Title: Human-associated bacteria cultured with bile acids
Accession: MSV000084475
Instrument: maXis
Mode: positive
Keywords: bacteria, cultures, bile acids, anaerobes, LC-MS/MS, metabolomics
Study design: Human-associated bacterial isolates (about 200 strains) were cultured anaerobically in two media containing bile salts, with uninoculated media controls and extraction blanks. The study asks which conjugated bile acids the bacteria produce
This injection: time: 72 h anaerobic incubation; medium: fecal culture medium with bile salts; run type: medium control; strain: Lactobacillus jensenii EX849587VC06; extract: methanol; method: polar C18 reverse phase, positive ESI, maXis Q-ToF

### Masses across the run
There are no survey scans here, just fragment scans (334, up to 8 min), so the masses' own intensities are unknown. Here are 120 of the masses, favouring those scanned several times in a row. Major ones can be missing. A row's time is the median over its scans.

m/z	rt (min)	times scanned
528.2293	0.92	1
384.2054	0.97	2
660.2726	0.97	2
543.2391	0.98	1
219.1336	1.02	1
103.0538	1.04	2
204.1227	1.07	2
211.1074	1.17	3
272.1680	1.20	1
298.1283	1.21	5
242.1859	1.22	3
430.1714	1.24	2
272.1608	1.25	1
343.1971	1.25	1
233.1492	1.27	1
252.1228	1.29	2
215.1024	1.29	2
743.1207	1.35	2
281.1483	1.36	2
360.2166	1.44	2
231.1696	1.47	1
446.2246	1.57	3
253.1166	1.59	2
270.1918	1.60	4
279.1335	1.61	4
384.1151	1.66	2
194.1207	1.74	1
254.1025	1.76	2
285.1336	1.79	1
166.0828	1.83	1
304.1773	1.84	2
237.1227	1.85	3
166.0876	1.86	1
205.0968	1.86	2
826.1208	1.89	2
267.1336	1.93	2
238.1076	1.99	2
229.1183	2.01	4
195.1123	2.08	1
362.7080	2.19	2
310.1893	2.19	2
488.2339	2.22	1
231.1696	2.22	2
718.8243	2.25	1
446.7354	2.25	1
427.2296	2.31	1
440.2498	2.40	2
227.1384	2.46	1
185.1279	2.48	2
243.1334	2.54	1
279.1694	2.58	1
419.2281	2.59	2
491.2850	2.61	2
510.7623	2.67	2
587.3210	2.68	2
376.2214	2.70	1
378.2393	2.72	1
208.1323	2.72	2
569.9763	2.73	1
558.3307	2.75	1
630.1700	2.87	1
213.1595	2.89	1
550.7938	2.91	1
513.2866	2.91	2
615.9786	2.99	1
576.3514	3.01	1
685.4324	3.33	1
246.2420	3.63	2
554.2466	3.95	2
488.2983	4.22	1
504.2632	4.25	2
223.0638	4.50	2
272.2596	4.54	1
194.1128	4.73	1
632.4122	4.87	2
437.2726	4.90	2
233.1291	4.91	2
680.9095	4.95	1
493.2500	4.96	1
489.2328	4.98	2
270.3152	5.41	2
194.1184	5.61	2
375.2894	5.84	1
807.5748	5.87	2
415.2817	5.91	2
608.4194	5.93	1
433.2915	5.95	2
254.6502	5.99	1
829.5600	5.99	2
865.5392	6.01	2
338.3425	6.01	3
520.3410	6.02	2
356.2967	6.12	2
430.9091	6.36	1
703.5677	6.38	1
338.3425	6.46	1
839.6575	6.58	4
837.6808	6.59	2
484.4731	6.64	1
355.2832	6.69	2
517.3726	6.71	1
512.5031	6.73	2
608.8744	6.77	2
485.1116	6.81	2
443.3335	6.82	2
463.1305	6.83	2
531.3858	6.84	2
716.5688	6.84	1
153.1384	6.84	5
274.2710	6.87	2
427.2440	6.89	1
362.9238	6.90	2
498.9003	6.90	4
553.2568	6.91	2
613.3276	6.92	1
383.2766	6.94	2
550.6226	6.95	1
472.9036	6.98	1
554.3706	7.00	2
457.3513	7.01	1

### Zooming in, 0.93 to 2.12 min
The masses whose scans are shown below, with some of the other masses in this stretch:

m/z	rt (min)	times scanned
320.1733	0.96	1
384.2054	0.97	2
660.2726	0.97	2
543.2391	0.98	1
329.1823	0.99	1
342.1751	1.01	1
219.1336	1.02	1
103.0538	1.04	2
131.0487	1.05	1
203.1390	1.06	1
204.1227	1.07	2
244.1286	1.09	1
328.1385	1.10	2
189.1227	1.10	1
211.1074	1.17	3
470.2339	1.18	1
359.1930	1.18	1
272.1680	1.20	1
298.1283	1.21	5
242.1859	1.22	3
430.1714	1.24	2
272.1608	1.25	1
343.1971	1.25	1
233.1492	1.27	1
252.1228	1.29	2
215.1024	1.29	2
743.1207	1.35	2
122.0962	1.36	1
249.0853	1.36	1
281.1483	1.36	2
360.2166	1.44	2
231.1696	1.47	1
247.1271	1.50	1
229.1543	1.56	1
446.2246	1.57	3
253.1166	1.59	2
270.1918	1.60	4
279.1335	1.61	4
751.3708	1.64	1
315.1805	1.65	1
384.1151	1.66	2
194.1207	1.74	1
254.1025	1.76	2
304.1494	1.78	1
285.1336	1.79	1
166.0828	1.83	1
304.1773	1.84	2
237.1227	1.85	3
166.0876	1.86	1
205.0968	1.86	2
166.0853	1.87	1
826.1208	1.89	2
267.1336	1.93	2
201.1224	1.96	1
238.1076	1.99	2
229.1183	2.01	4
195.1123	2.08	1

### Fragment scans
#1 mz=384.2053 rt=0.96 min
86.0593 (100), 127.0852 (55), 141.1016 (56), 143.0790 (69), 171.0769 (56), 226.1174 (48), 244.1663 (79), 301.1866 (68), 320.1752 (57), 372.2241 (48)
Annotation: Small ions: 86.0593 C4H8NO+.

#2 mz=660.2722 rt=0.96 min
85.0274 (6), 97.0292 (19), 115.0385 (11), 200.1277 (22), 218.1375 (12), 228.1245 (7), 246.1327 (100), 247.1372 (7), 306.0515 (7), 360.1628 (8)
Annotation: Small ions: 115.0385 C5H7O3+, 97.0292 C5H5O2+.

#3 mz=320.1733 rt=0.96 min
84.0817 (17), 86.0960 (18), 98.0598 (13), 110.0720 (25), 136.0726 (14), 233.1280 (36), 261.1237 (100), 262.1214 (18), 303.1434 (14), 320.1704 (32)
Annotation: [M+H]+ of C15H21N5O3; a weak lead is N=C(N)NCCCC1NC(=O)C(Cc2ccc(O)cc2)NC1=O or something close to it.
Annotated peaks: 84.0817: C5H10N+ | 86.0960: C5H12N+ | 98.0598: C5H8NO+ | 110.0720: C5H8N3+ | 136.0726: C3H10N3O3+ | 233.1280: C13H17N2O2+ loss of C2H5N3O | 261.1237: C14H17N2O3+ loss of CH5N3 | 303.1434: C15H19N4O3+ loss of NH3 | 320.1704: C15H22N5O3+ precursor

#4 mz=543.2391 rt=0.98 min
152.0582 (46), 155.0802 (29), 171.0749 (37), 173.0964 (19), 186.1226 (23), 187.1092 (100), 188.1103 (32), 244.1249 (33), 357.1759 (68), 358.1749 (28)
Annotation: Tentative composition C22H35N6O10+. This scan alone may not settle the call.
Annotated peaks: 152.0582: C7H8N2O2+• | 155.0802: C5H9N5O+• | 171.0749: C5H9N5O2+• | 173.0964: C12H13O+ | 244.1249: C5H18N5O6+ | 358.1749: C19H24N3O4+

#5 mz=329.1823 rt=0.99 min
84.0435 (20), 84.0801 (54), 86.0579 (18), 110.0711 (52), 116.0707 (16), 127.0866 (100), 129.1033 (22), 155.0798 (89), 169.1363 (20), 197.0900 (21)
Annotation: Tentative composition C14H25N4O5+.
Annotated peaks: 84.0435: C4H6NO+ | 84.0801: C5H10N+ | 110.0711: C5H8N3+ | 116.0707: C5H10NO2+ | 127.0866: C6H11N2O+

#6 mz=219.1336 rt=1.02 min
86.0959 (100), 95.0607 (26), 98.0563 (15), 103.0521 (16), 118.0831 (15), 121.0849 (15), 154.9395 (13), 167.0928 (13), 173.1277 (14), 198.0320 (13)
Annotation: Likely formula C9H18N2O4 ([M+H]+, ion C9H19N2O4+).

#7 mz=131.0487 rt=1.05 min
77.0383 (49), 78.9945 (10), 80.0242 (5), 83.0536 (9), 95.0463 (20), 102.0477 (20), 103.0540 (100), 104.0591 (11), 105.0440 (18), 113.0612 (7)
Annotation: Composition C9H7O+; not identified further. This scan alone may not settle the call.
Annotated peaks: 77.0383: C6H5+ loss of C3H2O | 103.0540: C8H7+ loss of CO

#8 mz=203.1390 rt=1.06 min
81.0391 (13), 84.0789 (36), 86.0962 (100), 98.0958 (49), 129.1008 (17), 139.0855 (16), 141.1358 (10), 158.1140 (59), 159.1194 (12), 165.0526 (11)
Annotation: Composition C9H19N2O3+; not identified further.

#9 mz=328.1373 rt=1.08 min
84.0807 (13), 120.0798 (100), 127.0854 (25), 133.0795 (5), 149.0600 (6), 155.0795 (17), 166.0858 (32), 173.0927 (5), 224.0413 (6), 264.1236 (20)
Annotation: Tentative composition C15H22NO7+. This scan alone may not settle the call.
Annotated peaks: 84.0807: C5H10N+ | 120.0798: C8H10N+ | 149.0600: C9H9O2+ | 166.0858: C9H12NO2+ | 264.1236: C14H18NO4+ loss of CH2O2 + H2O

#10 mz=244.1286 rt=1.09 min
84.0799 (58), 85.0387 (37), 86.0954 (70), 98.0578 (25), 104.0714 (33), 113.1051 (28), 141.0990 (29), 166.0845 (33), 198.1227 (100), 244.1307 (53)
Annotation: Tentative composition C10H18N3O4+. Likely class: Carboxylic acids and derivatives. This scan alone may not settle the call.
Annotated peaks: 84.0799: C5H10N+ | 85.0387: C3H5N2O+ | 86.0954: C5H12N+ | 104.0714: C4H10NO2+ | 198.1227: C9H16N3O2+ loss of CH2O2 | 244.1307: C10H18N3O4+ precursor

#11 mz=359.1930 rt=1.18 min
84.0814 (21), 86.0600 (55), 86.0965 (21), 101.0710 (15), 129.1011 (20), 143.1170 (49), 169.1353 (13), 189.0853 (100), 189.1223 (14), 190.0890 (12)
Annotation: Likely formula C15H26N4O6 ([M+H]+, ion C15H27N4O6+). Likely class: Carboxylic acids and derivatives. This scan alone may not settle the call.
Possible structures for C15H26N4O6 [M+H]+ (probability): 0.09 CC(C)CC(NC(=O)CN)C(=O)N1CC(O)CC1C(=O)NCC(=O)O (in silico) | 0.04 CCC(C)C(NC(=O)CN)C(=O)N1CC(O)CC1C(=O)NCC(=O)O (in silico) | 0.87 none of these
Annotated peaks: 84.0814: C5H10N+ | 86.0600: C4H8NO+ | 86.0965: C5H12N+ | 101.0710: C4H9N2O+ | 143.1170: C7H15N2O+ | 189.1223: C8H17N2O3+

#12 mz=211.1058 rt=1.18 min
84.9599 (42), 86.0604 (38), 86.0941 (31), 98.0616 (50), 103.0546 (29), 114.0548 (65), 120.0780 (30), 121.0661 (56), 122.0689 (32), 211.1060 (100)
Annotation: Composition C8H16N2NaO3+; not identified further. This ion alone may not settle the call.

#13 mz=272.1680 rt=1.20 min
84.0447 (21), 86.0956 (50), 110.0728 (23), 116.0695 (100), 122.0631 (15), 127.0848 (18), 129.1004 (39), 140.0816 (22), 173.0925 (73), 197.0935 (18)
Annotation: Small ions: 86.0956 C5H12N+, 84.0447 C4H6NO+. Often a marker: 86.0956 (leucine or isoleucine immonium), 84.0447 (glutamate or glutamine fragment); isomers are possible.

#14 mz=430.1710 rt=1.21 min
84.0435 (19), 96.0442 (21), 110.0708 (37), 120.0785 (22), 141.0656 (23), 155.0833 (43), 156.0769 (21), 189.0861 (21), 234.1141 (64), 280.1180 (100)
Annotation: Composition C19H28NO10+; not identified further. This scan alone may not settle the call.

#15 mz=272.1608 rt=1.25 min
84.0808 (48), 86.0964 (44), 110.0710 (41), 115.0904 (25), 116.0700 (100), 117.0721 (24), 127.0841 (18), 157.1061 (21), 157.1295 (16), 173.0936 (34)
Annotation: Tentative composition C12H22N3O4+. This scan alone may not settle the call.

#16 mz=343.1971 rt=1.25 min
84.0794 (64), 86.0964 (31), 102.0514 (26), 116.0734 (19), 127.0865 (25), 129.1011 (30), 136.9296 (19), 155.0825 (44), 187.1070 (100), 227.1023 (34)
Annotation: Tentative composition C15H27N4O5+. This scan alone may not settle the call.

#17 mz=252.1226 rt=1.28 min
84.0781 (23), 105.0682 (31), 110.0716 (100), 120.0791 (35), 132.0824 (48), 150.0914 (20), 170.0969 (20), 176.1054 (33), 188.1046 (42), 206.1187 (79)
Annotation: Likely formula C13H17NO4 ([M+H]+, ion C13H18NO4+). This scan alone may not settle the call.
Annotated peaks: 150.0914: C9H12NO+ | 170.0969: C12H12N+ | 206.1187: C12H16NO2+ loss of CH2O2

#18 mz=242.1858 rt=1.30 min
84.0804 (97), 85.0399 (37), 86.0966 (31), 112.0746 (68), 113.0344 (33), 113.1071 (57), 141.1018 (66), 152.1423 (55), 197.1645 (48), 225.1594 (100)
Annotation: Likely formula C12H23N3O2 ([M+H]+, ion C12H24N3O2+). Likely class: Carboxylic acids and derivatives.
Possible structures for C12H23N3O2 [M+H]+ (probability): 0.27 3-(4-aminobutyl)-6-(2-methylpropyl)piperazine-2,5-dione, CC(C)CC1NC(=O)C(CCCCN)NC1=O | 0.08 3-(4-aminobutyl)-6-[(2S)-butan-2-yl]piperazine-2,5-dione, CCC(C)C1NC(=O)C(CCCCN)NC1=O (in silico) | 0.65 none of these
Annotated peaks: 84.0804: C5H10N+ | 85.0399: C3H5N2O+ | 86.0966: C5H12N+ | 113.0344: C4H5N2O2+ | 113.1071: C6H13N2+ | 141.1018: C7H13N2O+ | 197.1645: C11H21N2O+ loss of CH3NO | 225.1594: C12H21N2O2+ loss of NH3

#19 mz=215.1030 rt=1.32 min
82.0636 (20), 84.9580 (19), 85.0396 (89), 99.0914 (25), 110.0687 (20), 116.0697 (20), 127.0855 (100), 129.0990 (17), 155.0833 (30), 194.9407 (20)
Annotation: Tentative composition C9H15N2O4+.

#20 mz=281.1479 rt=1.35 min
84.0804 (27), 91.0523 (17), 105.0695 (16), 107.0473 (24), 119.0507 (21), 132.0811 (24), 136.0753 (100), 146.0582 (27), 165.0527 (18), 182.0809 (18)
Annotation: Likely formula C14H20N2O4 ([M+H]+, ion C14H21N2O4+). This scan alone may not settle the call.
Annotated peaks: 84.0804: C5H10N+ | 105.0695: C8H9+ | 132.0811: C9H10N+ | 136.0753: C8H10NO+ | 182.0809: C9H12NO3+ loss of C5H9NO

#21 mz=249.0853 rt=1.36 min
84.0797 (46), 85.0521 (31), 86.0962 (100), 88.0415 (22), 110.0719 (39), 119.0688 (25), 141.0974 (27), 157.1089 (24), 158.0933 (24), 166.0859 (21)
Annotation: Tentative composition C10H14N2NaO4+. This scan alone may not settle the call.

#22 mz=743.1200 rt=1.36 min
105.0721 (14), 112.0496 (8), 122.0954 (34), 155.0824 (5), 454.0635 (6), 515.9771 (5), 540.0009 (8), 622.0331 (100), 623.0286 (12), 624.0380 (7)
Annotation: Small ions: 112.0496 C4H6N3O+.

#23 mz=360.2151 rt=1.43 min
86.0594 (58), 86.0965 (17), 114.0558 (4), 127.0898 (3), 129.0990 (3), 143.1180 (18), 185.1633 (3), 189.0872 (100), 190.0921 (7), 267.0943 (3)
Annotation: Likely formula C16H29N3O6 ([M+H]+, ion C16H30N3O6+). This scan alone may not settle the call.
Possible structures for C16H29N3O6 [M+H]+ (probability): 0.17 Ile-Val-Glu, CCC(C)C(N)C(=O)NC(C(=O)NC(CCC(=O)O)C(=O)O)C(C)C | 0.11 Leu-Val-Glu, CC(C)CC(N)C(=O)NC(C(=O)NC(CCC(=O)O)C(=O)O)C(C)C | 0.08 Val-Ile-Glu, CCC(C)C(NC(=O)C(N)C(C)C)C(=O)NC(CCC(=O)O)C(=O)O | 0.04 Val-Leu-Glu, CC(C)CC(NC(=O)C(N)C(C)C)C(=O)NC(CCC(=O)O)C(=O)O | 0.60 none of these
Annotated peaks: 86.0594: C4H8NO+ | 86.0965: C5H12N+ | 143.1180: C7H15N2O+ | 189.0872: C7H13N2O4+

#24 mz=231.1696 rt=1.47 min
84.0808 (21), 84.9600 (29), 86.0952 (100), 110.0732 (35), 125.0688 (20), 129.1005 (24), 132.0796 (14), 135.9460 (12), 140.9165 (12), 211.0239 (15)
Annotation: Composition C11H23N2O3+; not identified further. This scan alone may not settle the call.

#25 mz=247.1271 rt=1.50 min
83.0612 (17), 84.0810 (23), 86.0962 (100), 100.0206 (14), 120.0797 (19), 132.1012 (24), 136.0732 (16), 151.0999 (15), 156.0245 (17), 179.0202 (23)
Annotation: Small ions: 86.0962 C5H12N+, 84.0810 C5H10N+, 83.0612 C4H7N2+. Often a marker: 86.0962 (leucine or isoleucine immonium), 84.0810 (lysine or pipecolate immonium); isomers are possible.

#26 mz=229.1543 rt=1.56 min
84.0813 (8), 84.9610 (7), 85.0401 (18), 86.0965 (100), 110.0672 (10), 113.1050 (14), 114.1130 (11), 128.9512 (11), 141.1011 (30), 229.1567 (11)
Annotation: Tentative composition C11H21N2O3+. Likely class: Carboxylic acids and derivatives.
Annotated peaks: 84.0813: C5H10N+ | 85.0401: C3H5N2O+ | 86.0965: C5H12N+ | 229.1567: C11H21N2O3+ precursor

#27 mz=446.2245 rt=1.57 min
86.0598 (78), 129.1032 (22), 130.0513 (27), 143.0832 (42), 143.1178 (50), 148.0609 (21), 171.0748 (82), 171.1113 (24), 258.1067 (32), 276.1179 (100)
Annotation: Likely formula C18H31N5O8 ([M+H]+, ion C18H32N5O8+).
Annotated peaks: 86.0598: C4H8NO+ | 129.1032: C6H13N2O+ | 143.1178: C7H15N2O+ | 171.0748: C5H9N5O2+• | 276.1179: C10H18N3O6+

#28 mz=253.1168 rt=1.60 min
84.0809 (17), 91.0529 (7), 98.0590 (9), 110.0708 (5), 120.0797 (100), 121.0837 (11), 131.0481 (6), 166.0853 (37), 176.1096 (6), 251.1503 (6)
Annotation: Composition C12H17N2O4+; not identified further. This scan alone may not settle the call.

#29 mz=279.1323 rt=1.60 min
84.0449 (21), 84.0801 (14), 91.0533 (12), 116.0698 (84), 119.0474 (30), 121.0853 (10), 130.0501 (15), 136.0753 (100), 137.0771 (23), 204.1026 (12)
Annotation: Likely formula C14H18N2O4 ([M+H]+, ion C14H19N2O4+). Likely class: Carboxylic acids and derivatives. This scan alone may not settle the call.
Possible structures for C14H18N2O4 [M+H]+ (probability): 0.12 tyrosyl-proline, NC(Cc1ccc(O)cc1)C(=O)N1CCCC1C(=O)O | 0.88 none of these
Annotated peaks: 84.0449: C4H6NO+ | 84.0801: C5H10N+ | 91.0533: C7H7+ | 116.0698: C5H10NO2+ | 121.0853: C5H13O3+ | 130.0501: C5H8NO3+ | 136.0753: C8H10NO+ | 204.1026: C12H14NO2+ loss of C2H5NO2

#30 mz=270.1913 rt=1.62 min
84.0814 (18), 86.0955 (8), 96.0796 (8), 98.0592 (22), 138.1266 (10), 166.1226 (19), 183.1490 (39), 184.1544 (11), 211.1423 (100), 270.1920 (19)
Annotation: [M+H]+ of C12H23N5O2; a weak lead is cyclo(L-Leu-Arg), CC(C)CC1NC(=O)C(CCCNC(=N)N)NC1=O or something close to it. Likely class: Carboxylic acids and derivatives.
Possible structures for C12H23N5O2 [M+H]+ (probability): 0.44 cyclo(L-Leu-Arg), CC(C)CC1NC(=O)C(CCCNC(=N)N)NC1=O | 0.07 CCC(C)C1NC(=O)C(CCCNC(=N)N)NC1=O (in silico) | 0.49 none of these
Annotated peaks: 84.0814: C5H10N+ | 86.0955: C5H12N+ | 98.0592: C5H8NO+ | 166.1226: C10H16NO+ | 183.1490: C10H19N2O+ loss of C2H5N3O | 211.1423: C9H17N5O+• | 270.1920: C12H24N5O2+ precursor

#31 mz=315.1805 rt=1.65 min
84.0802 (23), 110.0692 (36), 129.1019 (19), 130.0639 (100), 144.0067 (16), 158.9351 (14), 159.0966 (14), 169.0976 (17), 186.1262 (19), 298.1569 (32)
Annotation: Tentative composition C17H23N4O2+. This scan alone may not settle the call.

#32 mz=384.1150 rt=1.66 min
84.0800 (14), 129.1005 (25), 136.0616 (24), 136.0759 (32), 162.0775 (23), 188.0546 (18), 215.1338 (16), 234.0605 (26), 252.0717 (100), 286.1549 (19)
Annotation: Tentatively S-N6-succinyladenosine, O=C(O)CC(Nc1ncnc2c1ncn2C1OC(CO)C(O)C1O)C(=O)O (C14H17N5O8, [M+H]+).
Possible structures for C14H17N5O8 [M+H]+ (probability): 0.61 S-N6-succinyladenosine, O=C(O)CC(Nc1ncnc2c1ncn2C1OC(CO)C(O)C1O)C(=O)O | 0.39 none of these
Annotated peaks: 84.0800: C5H10N+ | 136.0616: C5H6N5+ | 136.0759: C8H10NO+ | 162.0775: C7H8N5+ | 188.0546: C7H10NO5+ | 234.0605: C8H12NO7+

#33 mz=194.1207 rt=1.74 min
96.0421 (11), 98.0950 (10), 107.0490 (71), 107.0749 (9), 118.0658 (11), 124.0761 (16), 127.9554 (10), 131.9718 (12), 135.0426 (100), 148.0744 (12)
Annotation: Not annotated.

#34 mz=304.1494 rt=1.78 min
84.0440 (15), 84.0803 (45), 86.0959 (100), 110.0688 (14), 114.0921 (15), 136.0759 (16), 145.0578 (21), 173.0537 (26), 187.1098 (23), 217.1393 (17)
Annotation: Composition C12H22N3O6+; not identified further. This scan alone may not settle the call.
Possible structures for C12H21N3O6 [M+H]+ (probability): 0.10 Asp-Gly-Leu, CC(C)CC(NC(=O)CNC(=O)C(N)CC(=O)O)C(=O)O | 0.08 Asp-Gly-Ile, CCC(C)C(NC(=O)CNC(=O)C(N)CC(=O)O)C(=O)O | 0.04 Leu-Gly-Asp, CC(C)CC(N)C(=O)NCC(=O)NC(CC(=O)O)C(=O)O | 0.04 Gly-Asp-Leu, CC(C)CC(NC(=O)C(CC(=O)O)NC(=O)CN)C(=O)O | 0.03 CC(C)CC(NC(=O)C(N)CC(=O)NCC(=O)O)C(=O)O (in silico) | 0.71 none of these
Annotated peaks: 84.0440: C4H6NO+ | 84.0803: C5H10N+ | 86.0959: C5H12N+ | 114.0921: C6H12NO+ | 136.0759: C8H10NO+ | 187.1098: C11H13N3+•

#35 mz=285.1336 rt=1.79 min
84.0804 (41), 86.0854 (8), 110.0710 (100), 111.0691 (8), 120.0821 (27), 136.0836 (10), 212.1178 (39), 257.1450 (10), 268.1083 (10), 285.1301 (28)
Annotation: Likely formula C15H16N4O2 ([M+H]+, ion C15H17N4O2+). This scan alone may not settle the call.
Possible structures for C15H16N4O2 [M+H]+ (probability): 0.28 CYCLO(-HIS-PHE), O=C1NC(Cc2cnc[nH]2)C(=O)NC1Cc1ccccc1 | 0.72 none of these
Annotated peaks: 84.0804: C5H10N+ | 110.0710: C5H8N3+ | 212.1178: C13H14N3+ loss of C2H3NO2 | 268.1083: C15H14N3O2+ loss of NH3

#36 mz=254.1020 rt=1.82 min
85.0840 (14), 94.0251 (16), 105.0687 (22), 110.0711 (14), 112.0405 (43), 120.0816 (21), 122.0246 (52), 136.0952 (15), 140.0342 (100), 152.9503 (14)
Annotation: Tentative composition C12H16NO5+.

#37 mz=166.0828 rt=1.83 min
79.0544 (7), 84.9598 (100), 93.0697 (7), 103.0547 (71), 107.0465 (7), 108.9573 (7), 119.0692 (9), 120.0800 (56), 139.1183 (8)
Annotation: Tentative composition C4H12N3O4+. May be an in-source fragment. Much of the strong signal is not assigned to this ion.

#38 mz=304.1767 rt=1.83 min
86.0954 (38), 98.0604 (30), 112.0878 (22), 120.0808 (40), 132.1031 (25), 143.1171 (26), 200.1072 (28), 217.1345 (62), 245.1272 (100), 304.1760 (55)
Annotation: [M+H]+ of C15H21N5O2; probably N=C(N)NCCCC1NC(=O)C(Cc2ccccc2)NC1=O or a near isomer.
Annotated peaks: 86.0954: C5H12N+ | 98.0604: C5H8NO+ | 112.0878: C5H10N3+ | 120.0808: C8H10N+ | 143.1171: C7H15N2O+ | 200.1072: C13H14NO+ | 217.1345: C13H17N2O+ loss of C2H5N3O | 304.1760: C15H22N5O2+ precursor

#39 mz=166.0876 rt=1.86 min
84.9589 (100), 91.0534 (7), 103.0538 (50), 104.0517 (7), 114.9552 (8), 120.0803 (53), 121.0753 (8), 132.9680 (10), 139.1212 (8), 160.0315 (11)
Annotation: Small ions: 120.0803 C8H10N+, 103.0538 C8H7+. Often a marker: 120.0803 (phenylalanine immonium); isomers are possible.

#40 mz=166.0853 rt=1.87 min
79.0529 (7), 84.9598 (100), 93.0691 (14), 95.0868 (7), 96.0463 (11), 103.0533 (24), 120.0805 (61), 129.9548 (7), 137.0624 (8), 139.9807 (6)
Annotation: Tentative composition C9H12NO2+. This scan alone may not settle the call. Much of the strong signal is not assigned to this ion.

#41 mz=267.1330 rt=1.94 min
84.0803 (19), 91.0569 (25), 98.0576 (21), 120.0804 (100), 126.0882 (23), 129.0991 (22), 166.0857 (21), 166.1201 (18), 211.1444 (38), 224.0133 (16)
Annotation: Likely formula C13H18N2O4 ([M+H]+, ion C13H19N2O4+). Likely class: Carboxylic acids and derivatives. This scan alone may not settle the call.
Annotated peaks: 84.0803: C5H10N+ | 120.0804: C8H10N+ | 166.0857: C9H12NO2+ | 211.1444: C11H19N2O2+ loss of C2O2

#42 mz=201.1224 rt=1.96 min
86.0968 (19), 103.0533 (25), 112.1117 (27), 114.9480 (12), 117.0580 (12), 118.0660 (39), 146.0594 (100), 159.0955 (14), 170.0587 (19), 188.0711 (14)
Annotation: Tentative composition C9H17N2O3+. This scan alone may not settle the call. Much of the strong signal is not assigned to this ion.

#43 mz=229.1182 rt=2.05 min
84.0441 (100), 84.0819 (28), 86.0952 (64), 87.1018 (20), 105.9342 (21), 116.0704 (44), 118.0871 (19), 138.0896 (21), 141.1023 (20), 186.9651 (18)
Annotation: Tentative composition C10H17N2O4+.

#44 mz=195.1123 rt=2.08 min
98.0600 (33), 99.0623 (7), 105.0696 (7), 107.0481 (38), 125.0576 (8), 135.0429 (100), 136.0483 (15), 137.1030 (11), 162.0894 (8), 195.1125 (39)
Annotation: Composition C10H15N2O2+; not identified further. This scan alone may not settle the call.

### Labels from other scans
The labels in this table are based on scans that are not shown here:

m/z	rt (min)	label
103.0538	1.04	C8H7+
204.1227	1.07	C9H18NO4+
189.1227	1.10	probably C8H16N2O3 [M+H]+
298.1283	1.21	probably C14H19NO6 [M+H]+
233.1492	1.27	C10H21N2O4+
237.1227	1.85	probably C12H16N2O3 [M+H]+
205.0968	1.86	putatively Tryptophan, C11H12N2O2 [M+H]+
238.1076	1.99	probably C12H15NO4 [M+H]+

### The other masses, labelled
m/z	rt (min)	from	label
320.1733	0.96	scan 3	tentatively N=C(N)NCCCC1NC(=O)C(Cc2ccc(O)cc2)NC1=O or an isomer, C15H21N5O3 [M+H]+
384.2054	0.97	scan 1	unassigned
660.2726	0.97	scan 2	unassigned
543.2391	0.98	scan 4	tentatively C22H35N6O10+
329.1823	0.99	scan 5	tentatively C14H25N4O5+
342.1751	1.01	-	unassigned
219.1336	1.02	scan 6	probably C9H18N2O4 [M+H]+
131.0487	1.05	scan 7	probably C9H7O+
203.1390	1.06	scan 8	probably C9H19N2O3+
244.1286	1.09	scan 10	tentatively C10H18N3O4+
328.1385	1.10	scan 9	tentatively C15H22NO7+
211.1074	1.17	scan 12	probably C8H16N2NaO3+
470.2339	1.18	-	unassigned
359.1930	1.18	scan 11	probably C15H26N4O6 [M+H]+
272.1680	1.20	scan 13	unassigned
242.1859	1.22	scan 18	probably C12H23N3O2 [M+H]+
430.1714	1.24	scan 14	probably C19H28NO10+
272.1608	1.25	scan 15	tentatively C12H22N3O4+
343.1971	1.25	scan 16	tentatively C15H27N4O5+
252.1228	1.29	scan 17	probably C13H17NO4 [M+H]+
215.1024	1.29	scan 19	tentatively C9H15N2O4+
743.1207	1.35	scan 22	unassigned
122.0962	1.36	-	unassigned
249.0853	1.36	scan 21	tentatively C10H14N2NaO4+
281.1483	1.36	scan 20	probably C14H20N2O4 [M+H]+
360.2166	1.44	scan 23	probably C16H29N3O6 [M+H]+
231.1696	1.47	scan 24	probably C11H23N2O3+
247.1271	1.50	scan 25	unassigned
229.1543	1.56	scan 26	tentatively C11H21N2O3+
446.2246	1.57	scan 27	probably C18H31N5O8 [M+H]+
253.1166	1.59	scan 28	probably C12H17N2O4+
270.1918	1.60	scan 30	tentatively cyclo(L-Leu-Arg) or an isomer, C12H23N5O2 [M+H]+
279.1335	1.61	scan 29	probably C14H18N2O4 [M+H]+
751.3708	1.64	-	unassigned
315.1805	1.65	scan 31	tentatively C17H23N4O2+
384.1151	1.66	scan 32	tentatively S-N6-succinyladenosine, C14H17N5O8 [M+H]+
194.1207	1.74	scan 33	unassigned
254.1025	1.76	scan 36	tentatively C12H16NO5+
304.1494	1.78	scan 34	probably C12H22N3O6+
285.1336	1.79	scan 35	probably C15H16N4O2 [M+H]+
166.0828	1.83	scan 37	tentatively C4H12N3O4+ (the spectrum may be mixed)
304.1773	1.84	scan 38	likely N=C(N)NCCCC1NC(=O)C(Cc2ccccc2)NC1=O or an isomer, C15H21N5O2 [M+H]+
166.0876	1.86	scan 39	unassigned
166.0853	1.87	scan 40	tentatively C9H12NO2+ (the spectrum may be mixed)
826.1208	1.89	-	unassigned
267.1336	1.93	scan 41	probably C13H18N2O4 [M+H]+
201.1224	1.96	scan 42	tentatively C9H17N2O3+ (the spectrum may be mixed)
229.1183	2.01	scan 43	tentatively C10H17N2O4+
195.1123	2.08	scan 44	probably C10H15N2O2+